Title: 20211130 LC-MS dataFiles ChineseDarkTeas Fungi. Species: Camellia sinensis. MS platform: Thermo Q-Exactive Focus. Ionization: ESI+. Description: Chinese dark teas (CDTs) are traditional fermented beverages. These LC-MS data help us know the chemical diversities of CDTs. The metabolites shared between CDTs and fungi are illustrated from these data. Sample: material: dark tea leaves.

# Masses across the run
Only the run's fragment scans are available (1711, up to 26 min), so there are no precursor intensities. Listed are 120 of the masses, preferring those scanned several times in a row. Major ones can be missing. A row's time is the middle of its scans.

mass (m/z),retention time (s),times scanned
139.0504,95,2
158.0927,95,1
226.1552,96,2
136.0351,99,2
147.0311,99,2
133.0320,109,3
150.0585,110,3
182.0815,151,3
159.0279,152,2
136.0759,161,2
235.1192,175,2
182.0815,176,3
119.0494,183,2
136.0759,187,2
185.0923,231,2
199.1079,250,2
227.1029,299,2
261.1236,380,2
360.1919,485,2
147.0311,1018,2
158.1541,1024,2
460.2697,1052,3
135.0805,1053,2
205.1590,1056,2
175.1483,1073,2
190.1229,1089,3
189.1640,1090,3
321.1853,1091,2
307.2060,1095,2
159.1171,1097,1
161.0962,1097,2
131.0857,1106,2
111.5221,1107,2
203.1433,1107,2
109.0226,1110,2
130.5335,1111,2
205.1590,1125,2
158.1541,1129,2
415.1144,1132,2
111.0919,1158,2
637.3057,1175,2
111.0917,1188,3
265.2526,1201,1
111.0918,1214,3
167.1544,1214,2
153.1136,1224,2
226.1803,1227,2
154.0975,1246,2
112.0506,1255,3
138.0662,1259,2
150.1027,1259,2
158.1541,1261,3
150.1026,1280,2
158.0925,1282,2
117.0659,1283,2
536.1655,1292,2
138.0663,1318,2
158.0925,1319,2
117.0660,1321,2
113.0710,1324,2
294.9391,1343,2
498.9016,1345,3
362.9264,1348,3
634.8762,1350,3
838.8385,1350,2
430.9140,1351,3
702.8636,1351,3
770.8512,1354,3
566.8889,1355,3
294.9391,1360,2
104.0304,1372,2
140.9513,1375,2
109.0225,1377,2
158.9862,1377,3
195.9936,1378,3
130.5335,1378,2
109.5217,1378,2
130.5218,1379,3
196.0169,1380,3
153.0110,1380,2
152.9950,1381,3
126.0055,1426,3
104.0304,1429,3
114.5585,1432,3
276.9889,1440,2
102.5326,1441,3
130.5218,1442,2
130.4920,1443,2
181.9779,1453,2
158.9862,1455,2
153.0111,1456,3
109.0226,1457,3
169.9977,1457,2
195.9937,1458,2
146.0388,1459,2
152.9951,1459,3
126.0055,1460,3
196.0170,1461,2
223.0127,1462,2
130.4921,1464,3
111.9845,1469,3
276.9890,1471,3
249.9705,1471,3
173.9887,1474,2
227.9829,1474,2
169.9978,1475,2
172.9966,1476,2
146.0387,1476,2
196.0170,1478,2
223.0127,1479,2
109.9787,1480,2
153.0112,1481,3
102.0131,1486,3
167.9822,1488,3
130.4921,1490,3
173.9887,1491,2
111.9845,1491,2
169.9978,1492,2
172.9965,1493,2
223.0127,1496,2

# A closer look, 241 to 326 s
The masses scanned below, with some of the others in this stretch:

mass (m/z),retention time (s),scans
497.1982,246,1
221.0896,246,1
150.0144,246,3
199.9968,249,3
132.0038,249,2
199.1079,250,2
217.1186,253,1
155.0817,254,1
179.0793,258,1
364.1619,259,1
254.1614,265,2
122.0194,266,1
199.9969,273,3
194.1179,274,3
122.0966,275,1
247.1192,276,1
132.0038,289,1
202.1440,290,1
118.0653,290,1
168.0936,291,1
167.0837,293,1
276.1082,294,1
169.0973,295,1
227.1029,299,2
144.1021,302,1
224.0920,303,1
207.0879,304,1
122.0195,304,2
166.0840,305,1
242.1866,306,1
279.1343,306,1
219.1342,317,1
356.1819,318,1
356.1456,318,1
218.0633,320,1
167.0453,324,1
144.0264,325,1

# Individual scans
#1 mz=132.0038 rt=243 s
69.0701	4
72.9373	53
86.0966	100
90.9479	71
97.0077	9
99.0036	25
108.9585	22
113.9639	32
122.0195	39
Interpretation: Likely inorganic or metal-containing ion. A better scan would help confirm this.

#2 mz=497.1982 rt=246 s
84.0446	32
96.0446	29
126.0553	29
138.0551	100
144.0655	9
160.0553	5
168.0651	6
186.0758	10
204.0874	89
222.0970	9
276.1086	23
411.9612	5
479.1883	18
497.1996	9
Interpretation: Likely (NAG)(NAM)-None, CC(=O)NC1C(OC2C(CO)OC(O)C(NC(C)=O)C2OC(C)C(=O)O)OC(CO)C(O)C1O or a close isomer (C19H32N2O13, [M+H]+). Class: Organooxygen compounds.
Candidates for C19H32N2O13 [M+H]+, with the chance of each: 0.23 (NAG)(NAM)-None, CC(=O)NC1C(OC2C(CO)OC(O)C(NC(C)=O)C2OC(C)C(=O)O)OC(CO)C(O)C1O | 0.15 beta-MurNAc-(1->4)-GlcpNAc, CC(=O)NC1C(O)OC(CO)C(OC2OC(CO)C(O)C(OC(C)C(=O)O)C2NC(C)=O)C1O | 0.62 something else
Fragment ions: 84.0446: C4H6NO+ | 96.0446: C5H6NO+ | 126.0553: C6H8NO2+ | 138.0551: C7H8NO2+ | 144.0655: C6H10NO3+ | 168.0651: C8H10NO3+ | 186.0758: C8H12NO4+ | 204.0874: C8H14NO5+ | 222.0970: C8H16NO6+ | 276.1086: C11H18NO7+ | 479.1883: C19H31N2O12+ | 497.1996: C19H33N2O13+ precursor

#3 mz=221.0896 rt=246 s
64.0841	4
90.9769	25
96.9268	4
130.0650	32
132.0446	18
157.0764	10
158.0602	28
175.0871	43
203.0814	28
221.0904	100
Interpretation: Composition C9H14N2NaO3+; not identified further. This ion alone may not settle the call.

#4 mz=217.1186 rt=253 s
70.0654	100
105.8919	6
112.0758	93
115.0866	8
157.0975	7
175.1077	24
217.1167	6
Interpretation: 2,5-Bis(acetylamino)pentanoic acid, C9H16N2O4, [M+H]+, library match (level 2). SMILES CC(=O)NCCCC(NC(C)=O)C(=O)O. Belongs to Carboxylic acids and derivatives.
Fragment ions: 70.0654: C4H8N+ | 112.0758: C6H10NO+ | 115.0866: C5H11N2O+ | 157.0975: C7H13N2O2+ | 175.1077: C7H15N2O3+ | 217.1167: C9H17N2O4+ precursor

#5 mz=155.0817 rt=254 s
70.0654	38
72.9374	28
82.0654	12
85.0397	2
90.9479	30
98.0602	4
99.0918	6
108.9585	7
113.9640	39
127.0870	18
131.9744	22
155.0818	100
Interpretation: Composition C7H11N2O2+; not identified further.

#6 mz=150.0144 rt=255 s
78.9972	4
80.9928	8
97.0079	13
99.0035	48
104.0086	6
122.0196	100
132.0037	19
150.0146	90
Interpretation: Losses from the precursor: H2O to 132.0037, CO to 122.0196. Formula: undetermined. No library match.

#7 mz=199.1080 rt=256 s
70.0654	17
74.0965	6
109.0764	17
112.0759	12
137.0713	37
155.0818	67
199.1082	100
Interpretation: Composition C9H15N2O3+; not identified further.
Candidates for C9H14N2O3 [M+H]+, with the chance of each: 0.13 CC(O)C(Cc1cncn1C)C(=O)O (in silico) | 0.87 something else
Fragment ions: 70.0654: C4H8N+ | 74.0965: C4H12N+ | 109.0764: C6H9N2+ | 112.0759: C6H10NO+ | 137.0713: C7H9N2O+ | 155.0818: C7H11N2O2+ | 199.1082: C9H15N2O3+ precursor

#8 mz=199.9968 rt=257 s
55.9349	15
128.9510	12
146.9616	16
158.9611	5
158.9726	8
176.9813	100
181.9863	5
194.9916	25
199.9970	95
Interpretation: Likely inorganic or metal-containing ion.

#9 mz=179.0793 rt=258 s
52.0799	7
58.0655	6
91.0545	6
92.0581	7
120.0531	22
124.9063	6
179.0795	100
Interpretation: Ion formula probably C7H12N2NaO2+. A better scan would help confirm this.

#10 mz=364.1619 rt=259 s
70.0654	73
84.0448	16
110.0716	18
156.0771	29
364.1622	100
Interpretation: Ion C16H22N5O5+, likely [M+H]+ of C16H21N5O5; structure open. Class: Polypeptides.
Candidates, with the chance of each: 0.17 O=C1CCC(C(=O)N2CCCC2C(=O)NC(Cc2cnc[nH]2)C(=O)O)N1 as [M+H]+ (in silico) | 0.08 NC(CCC(=O)O)C(=O)N1CCCC1C(=O)NC(Cc1cnc[nH]1)C(=O)O as [M+H-H2O]+ | 0.03 O=C1CCC(C(=O)NC(CC2C=NC=N2)C(=O)N2CCCC2C(=O)O)N1 as [M+H]+ | 0.72 something else
Fragment ions: 70.0654: C4H8N+ | 84.0448: C4H6NO+ | 110.0716: C5H8N3+ | 156.0771: C6H10N3O2+ | 364.1622: C16H22N5O5+ precursor

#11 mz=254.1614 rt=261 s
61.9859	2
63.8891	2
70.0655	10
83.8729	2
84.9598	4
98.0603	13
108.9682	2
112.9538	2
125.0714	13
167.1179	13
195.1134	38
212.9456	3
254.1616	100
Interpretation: [M+H]+ of C11H19N5O2; a weak lead is Verpacamide A, NC(N)=NCCCC1NC(=O)C2CCCN2C1=O or something close to it. Class: Carboxylic acids and derivatives.
Fragment ions: 70.0655: C4H8N+ | 98.0603: C5H8NO+ | 125.0714: C6H9N2O+ | 167.1179: C9H15N2O+ | 195.1134: C10H15N2O2+ | 254.1616: C11H20N5O2+ precursor

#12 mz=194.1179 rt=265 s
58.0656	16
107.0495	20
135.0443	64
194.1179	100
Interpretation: Ion C11H16NO2+, likely [M]+ of C11H16NO2; structure open.
Candidates for C11H16NO2 [M]+, with the chance of each: 0.53 (4-carboxyphenyl)methyl-trimethylazanium, C[N+](C)(C)Cc1ccc(C(=O)O)cc1 | 0.06 (3-carboxyphenyl)methyl-trimethylazanium, C[N+](C)(C)Cc1cccc(C(=O)O)c1 | 0.41 something else
Fragment ions: 58.0656: C3H8N+ | 107.0495: C7H7O+ | 135.0443: C8H7O2+ | 194.1179: C11H16NO2+ precursor

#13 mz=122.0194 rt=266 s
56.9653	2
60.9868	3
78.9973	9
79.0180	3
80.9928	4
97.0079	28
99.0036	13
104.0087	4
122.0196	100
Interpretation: Losses from the precursor: H2O to 104.0087. Formula: undetermined. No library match.

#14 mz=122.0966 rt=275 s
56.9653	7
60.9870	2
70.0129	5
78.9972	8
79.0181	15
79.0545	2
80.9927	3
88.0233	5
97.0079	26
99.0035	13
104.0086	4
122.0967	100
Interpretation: Ion formula probably C8H12N+.

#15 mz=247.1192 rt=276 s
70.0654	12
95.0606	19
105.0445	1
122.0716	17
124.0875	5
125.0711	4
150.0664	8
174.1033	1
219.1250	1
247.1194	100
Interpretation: Composition C12H15N4O2+; not identified further. Class: Carboxylic acids and derivatives.
Fragment ions: 70.0654: C4H8N+ | 95.0606: C5H7N2+ | 105.0445: C6H5N2+ | 122.0716: C6H8N3+ | 124.0875: C6H10N3+ | 125.0711: C6H9N2O+ | 150.0664: C7H8N3O+ | 174.1033: C10H12N3+ | 219.1250: C11H15N4O+ | 247.1194: C12H15N4O2+ precursor

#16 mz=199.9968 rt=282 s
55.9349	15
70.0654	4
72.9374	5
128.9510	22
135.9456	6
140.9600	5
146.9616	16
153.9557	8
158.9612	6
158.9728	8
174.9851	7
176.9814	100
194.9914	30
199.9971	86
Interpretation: Likely inorganic or metal-containing ion.

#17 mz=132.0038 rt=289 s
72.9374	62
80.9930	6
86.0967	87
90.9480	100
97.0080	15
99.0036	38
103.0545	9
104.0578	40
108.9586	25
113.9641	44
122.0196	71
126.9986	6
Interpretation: Likely inorganic or metal-containing ion. A better scan would help confirm this.

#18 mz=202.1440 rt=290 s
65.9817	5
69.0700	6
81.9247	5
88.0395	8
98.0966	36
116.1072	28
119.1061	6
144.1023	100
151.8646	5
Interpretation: Ion C10H20NO3+, likely [M+H]+ of C10H19NO3; structure open. Class: Carboxylic acids and derivatives.
Candidates for C10H19NO3 [M+H]+, with the chance of each: 0.20 CCC(C)C(NCCC(C)=O)C(=O)O (in silico) | 0.08 CC(=O)CC(C)NC(C(=O)O)C(C)C | 0.72 something else
Fragment ions: 69.0700: C5H9+ | 88.0395: C3H6NO2+ | 98.0966: C6H12N+ | 116.1072: C6H14NO+ | 119.1061: C6H15O2+ | 144.1023: C7H14NO2+

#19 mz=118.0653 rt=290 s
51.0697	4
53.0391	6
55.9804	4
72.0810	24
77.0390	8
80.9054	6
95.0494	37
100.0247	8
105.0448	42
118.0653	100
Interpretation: Ion formula probably C8H8N+. The call may need more than this one scan. Some main peaks are unassigned, so the spectrum may be mixed.

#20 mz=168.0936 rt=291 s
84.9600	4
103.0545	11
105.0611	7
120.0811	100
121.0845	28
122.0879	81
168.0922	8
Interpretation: Losses from the precursor: CH2O2 to 122.0879. Small ions: 103.0545 C8H7+. Formula: undetermined. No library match.

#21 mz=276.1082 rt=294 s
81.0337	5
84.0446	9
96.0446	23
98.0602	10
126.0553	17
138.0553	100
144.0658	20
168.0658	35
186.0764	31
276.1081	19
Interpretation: Composition C11H18NO7+; not identified further. Class: Organooxygen compounds.
Fragment ions: 81.0337: C5H5O+ | 84.0446: C4H6NO+ | 96.0446: C5H6NO+ | 98.0602: C5H8NO+ | 126.0553: C6H8NO2+ | 138.0553: C7H8NO2+ | 144.0658: C6H10NO3+ | 168.0658: C8H10NO3+ | 186.0764: C8H12NO4+ | 276.1081: C11H18NO7+ precursor

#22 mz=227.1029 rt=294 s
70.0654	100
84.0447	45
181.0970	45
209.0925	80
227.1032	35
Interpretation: [M+H]+ of C10H14N2O4; a weak lead is Cyclo(Pro-Glu), O=C(O)CCC1NC(=O)C2CCCN2C1=O or something close to it. Class: Carboxylic acids and derivatives.
Fragment ions: 70.0654: C4H8N+ | 84.0447: C4H6NO+ | 181.0970: C9H13N2O2+ | 209.0925: C10H13N2O3+ | 227.1032: C10H15N2O4+ precursor

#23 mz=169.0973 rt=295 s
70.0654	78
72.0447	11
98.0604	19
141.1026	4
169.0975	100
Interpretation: Likely Cyclo(-Ala-Pro), CC1N=C(O)C2CCCN2C1=O (C8H12N2O2, [M+H]+). Class: Carboxylic acids and derivatives.
Candidates for C8H12N2O2 [M+H]+, with the chance of each: 0.71 Cyclo(-Ala-Pro), CC1N=C(O)C2CCCN2C1=O | 0.29 something else
Fragment ions: 70.0654: C4H8N+ pyrrolinium (proline/pyrrolidine immonium) | 72.0447: C3H6NO+ | 98.0604: C5H8NO+ | 141.1026: C7H13N2O+ | 169.0975: C8H13N2O2+ precursor

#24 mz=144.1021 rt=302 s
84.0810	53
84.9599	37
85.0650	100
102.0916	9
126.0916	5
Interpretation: Composition C7H14NO2+; not identified further.
Fragment ions: 84.0810: C5H10N+ | 85.0650: C5H9O+ | 102.0916: C5H12NO+ | 126.0916: C7H12NO+

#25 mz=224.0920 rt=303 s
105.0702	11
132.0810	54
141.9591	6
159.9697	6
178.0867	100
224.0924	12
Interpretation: Tentatively 2-(carboxymethylamino)-3-phenylpropanoic acid, O=C(O)CNC(Cc1ccccc1)C(=O)O (C11H13NO4, [M+H]+). Class: Carboxylic acids and derivatives.
Candidates for C11H13NO4 [M+H]+, with the chance of each: 0.52 2-(carboxymethylamino)-3-phenylpropanoic acid, O=C(O)CNC(Cc1ccccc1)C(=O)O | 0.48 something else
Fragment ions: 105.0702: C8H9+ | 132.0810: C9H10N+ | 178.0867: C10H12NO2+ | 224.0924: C11H14NO4+ precursor

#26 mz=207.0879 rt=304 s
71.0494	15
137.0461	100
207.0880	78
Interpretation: Ion C9H11N4O2+, likely [M+H]+ of C9H10N4O2; structure open.
Fragment ions: 71.0494: C4H7O+ | 137.0461: C5H5N4O+ | 207.0880: C9H11N4O2+ precursor

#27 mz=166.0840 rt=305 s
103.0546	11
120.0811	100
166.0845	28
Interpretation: Composition C7H13NNaO2+; not identified further. This ion alone may not settle the call.

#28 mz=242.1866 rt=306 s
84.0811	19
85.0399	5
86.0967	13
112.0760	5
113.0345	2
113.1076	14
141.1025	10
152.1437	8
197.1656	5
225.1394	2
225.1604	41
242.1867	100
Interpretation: Ion C12H24N3O2+, likely [M+H]+ of C12H23N3O2; structure open.
Candidates for C12H23N3O2 [M+H]+, with the chance of each: 0.34 3-(4-aminobutyl)-6-(2-methylpropyl)piperazine-2,5-dione, CC(C)CC1NC(=O)C(CCCCN)NC1=O | 0.12 3-(4-aminobutyl)-6-[(2S)-butan-2-yl]piperazine-2,5-dione, CCC(C)C1NC(=O)C(CCCCN)NC1=O (in silico) | 0.54 something else
Fragment ions: 84.0811: C5H10N+ | 85.0399: C3H5N2O+ | 86.0967: C5H12N+ | 112.0760: C6H10NO+ | 113.0345: C4H5N2O2+ | 113.1076: C6H13N2+ | 141.1025: C7H13N2O+ | 152.1437: C10H18N+ | 197.1656: C11H21N2O+ | 225.1604: C12H21N2O2+ | 242.1867: C12H24N3O2+ precursor

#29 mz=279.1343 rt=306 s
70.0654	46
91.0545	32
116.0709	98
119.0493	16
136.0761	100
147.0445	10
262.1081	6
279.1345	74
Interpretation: [M+H]+, C14H18N2O4, NC(Cc1ccc(O)cc1)C(=O)N1CCCC1C(=O)O, tyrosyl-proline [level 2]. Class: Organic acids and derivatives / Carboxylic acids and derivatives.
Fragment ions: 70.0654: C4H8N+ pyrrolinium (proline/pyrrolidine immonium) | 91.0545: C7H7+ benzyl/tropylium | 116.0709: C5H10NO2+ | 119.0493: C8H7O+ | 136.0761: C8H10NO+ tyrosine immonium | 147.0445: C9H7O2+ | 262.1081: C14H16NO4+ | 279.1345: C14H19N2O4+ precursor

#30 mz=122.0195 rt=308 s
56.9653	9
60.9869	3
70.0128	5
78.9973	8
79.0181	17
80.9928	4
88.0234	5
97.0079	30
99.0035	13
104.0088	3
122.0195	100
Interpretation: Losses from the precursor: H2O to 104.0088. Formula: undetermined. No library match.

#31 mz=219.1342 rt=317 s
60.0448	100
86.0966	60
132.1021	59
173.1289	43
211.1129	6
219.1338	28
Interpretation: [M+H]+ of C9H18N2O4; a weak lead is Serylleucine, CC(C)CC(NC(=O)C(N)CO)C(=O)O or something close to it. Class: Carboxylic acids and derivatives.
Fragment ions: 60.0448: C2H6NO+ | 86.0966: C5H12N+ | 132.1021: C6H14NO2+ | 173.1289: C8H17N2O2+ | 219.1338: C9H19N2O4+ precursor

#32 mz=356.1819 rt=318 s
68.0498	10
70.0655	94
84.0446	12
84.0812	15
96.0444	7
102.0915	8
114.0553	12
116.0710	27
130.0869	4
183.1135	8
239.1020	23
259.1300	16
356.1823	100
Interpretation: Ion C16H26N3O6+, likely [M+H]+ of C16H25N3O6; structure open.
Fragment ions: 68.0498: C4H6N+ | 70.0655: C4H8N+ | 84.0446: C4H6NO+ | 84.0812: C5H10N+ | 96.0444: C5H6NO+ | 102.0915: C5H12NO+ | 114.0553: C5H8NO2+ | 116.0710: C5H10NO2+ | 130.0869: C6H12NO2+ | 183.1135: C9H15N2O2+ | 259.1300: C11H19N2O5+ | 356.1823: C16H26N3O6+ precursor

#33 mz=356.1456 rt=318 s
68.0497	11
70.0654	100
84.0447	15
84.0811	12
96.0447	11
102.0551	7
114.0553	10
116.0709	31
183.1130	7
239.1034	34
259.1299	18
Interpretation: Ion C15H22N3O7+, likely [M+H]+ of C15H21N3O7; structure open.
Fragment ions: 68.0497: C4H6N+ | 70.0654: C4H8N+ | 84.0447: C4H6NO+ | 84.0811: C5H10N+ | 96.0447: C5H6NO+ | 102.0551: C4H8NO2+ | 114.0553: C5H8NO2+ | 116.0709: C5H10NO2+ | 183.1130: C9H15N2O2+ | 239.1034: C11H15N2O4+ | 259.1299: C11H19N2O5+

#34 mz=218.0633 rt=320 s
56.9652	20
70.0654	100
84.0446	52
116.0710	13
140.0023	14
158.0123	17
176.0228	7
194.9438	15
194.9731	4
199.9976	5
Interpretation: Small ions: 116.0710 C5H10NO2+. Candidate ion formulas, none certain: C12H12NOS+ 0.09. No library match.

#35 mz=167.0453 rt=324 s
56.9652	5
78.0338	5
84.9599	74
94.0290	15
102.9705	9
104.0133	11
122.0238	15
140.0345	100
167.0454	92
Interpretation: Ion C7H7N2O3+, likely [M+H]+ of C7H6N2O3; structure open. Class: Pyridines and derivatives.
Candidates for C7H6N2O3 [M+H]+, with the chance of each: 0.12 6-carbamoylpyridine-2-carboxylic acid, NC(=O)c1cccc(C(=O)O)n1 | 0.08 2-carbamoylpyridine-4-carboxylic acid, NC(=O)c1cc(C(=O)O)ccn1 | 0.80 something else
Fragment ions: 78.0338: C5H4N+ | 94.0290: C5H4NO+ | 122.0238: C6H4NO2+ | 140.0345: C6H6NO3+ | 167.0454: C7H7N2O3+ precursor

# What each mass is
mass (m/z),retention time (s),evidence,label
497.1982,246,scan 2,"likely (NAG)(NAM)-None or an isomer, C19H32N2O13 [M+H]+"
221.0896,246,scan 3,probably C9H14N2NaO3+
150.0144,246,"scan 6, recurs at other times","unknown (perhaps background, or a peak's tail)"
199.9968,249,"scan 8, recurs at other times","probably an inorganic or metal-containing ion (perhaps background, or a peak's tail)"
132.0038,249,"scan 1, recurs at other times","probably an inorganic or metal-containing ion (perhaps background, or a peak's tail)"
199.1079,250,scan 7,C9H15N2O3+
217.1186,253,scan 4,"putatively 2,5-Bis(acetylamino)pentanoic acid, C9H16N2O4 [M+H]+"
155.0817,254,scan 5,probably C7H11N2O2+
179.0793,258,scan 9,tentatively C7H12N2NaO2+
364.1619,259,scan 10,probably C16H21N5O5 [M+H]+
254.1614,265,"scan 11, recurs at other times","tentatively Verpacamide A or an isomer, C11H19N5O2 [M+H]+ (perhaps background, or a peak's tail)"
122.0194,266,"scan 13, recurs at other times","unknown (perhaps background, or a peak's tail)"
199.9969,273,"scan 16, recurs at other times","probably an inorganic or metal-containing ion (perhaps background, or a peak's tail)"
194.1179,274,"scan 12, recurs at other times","probably C11H16NO2 [M]+ (perhaps background, or a peak's tail)"
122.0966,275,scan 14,tentatively C8H12N+
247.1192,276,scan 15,C12H15N4O2+
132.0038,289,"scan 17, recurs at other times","probably an inorganic or metal-containing ion (perhaps background, or a peak's tail)"
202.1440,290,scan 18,probably C10H19NO3 [M+H]+
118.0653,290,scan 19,tentatively C8H8N+ (the spectrum may be mixed)
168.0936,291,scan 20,unknown
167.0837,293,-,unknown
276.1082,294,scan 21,C11H18NO7+
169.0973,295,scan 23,"likely Cyclo(-Ala-Pro), C8H12N2O2 [M+H]+"
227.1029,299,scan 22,"tentatively Cyclo(Pro-Glu) or an isomer, C10H14N2O4 [M+H]+"
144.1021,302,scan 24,C7H14NO2+
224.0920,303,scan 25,"tentatively 2-(carboxymethylamino)-3-phenylpropanoic acid, C11H13NO4 [M+H]+"
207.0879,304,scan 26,probably C9H10N4O2 [M+H]+
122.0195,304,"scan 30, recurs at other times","unknown (perhaps background, or a peak's tail)"
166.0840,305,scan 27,probably C7H13NNaO2+
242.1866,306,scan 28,probably C12H23N3O2 [M+H]+
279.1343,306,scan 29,"putatively tyrosyl-proline, C14H18N2O4 [M+H]+"
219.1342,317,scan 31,"tentatively Serylleucine or an isomer, C9H18N2O4 [M+H]+"
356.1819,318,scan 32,probably C16H25N3O6 [M+H]+
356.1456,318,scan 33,probably C15H21N3O7 [M+H]+
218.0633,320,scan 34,unknown
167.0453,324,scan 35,probably C7H6N2O3 [M+H]+
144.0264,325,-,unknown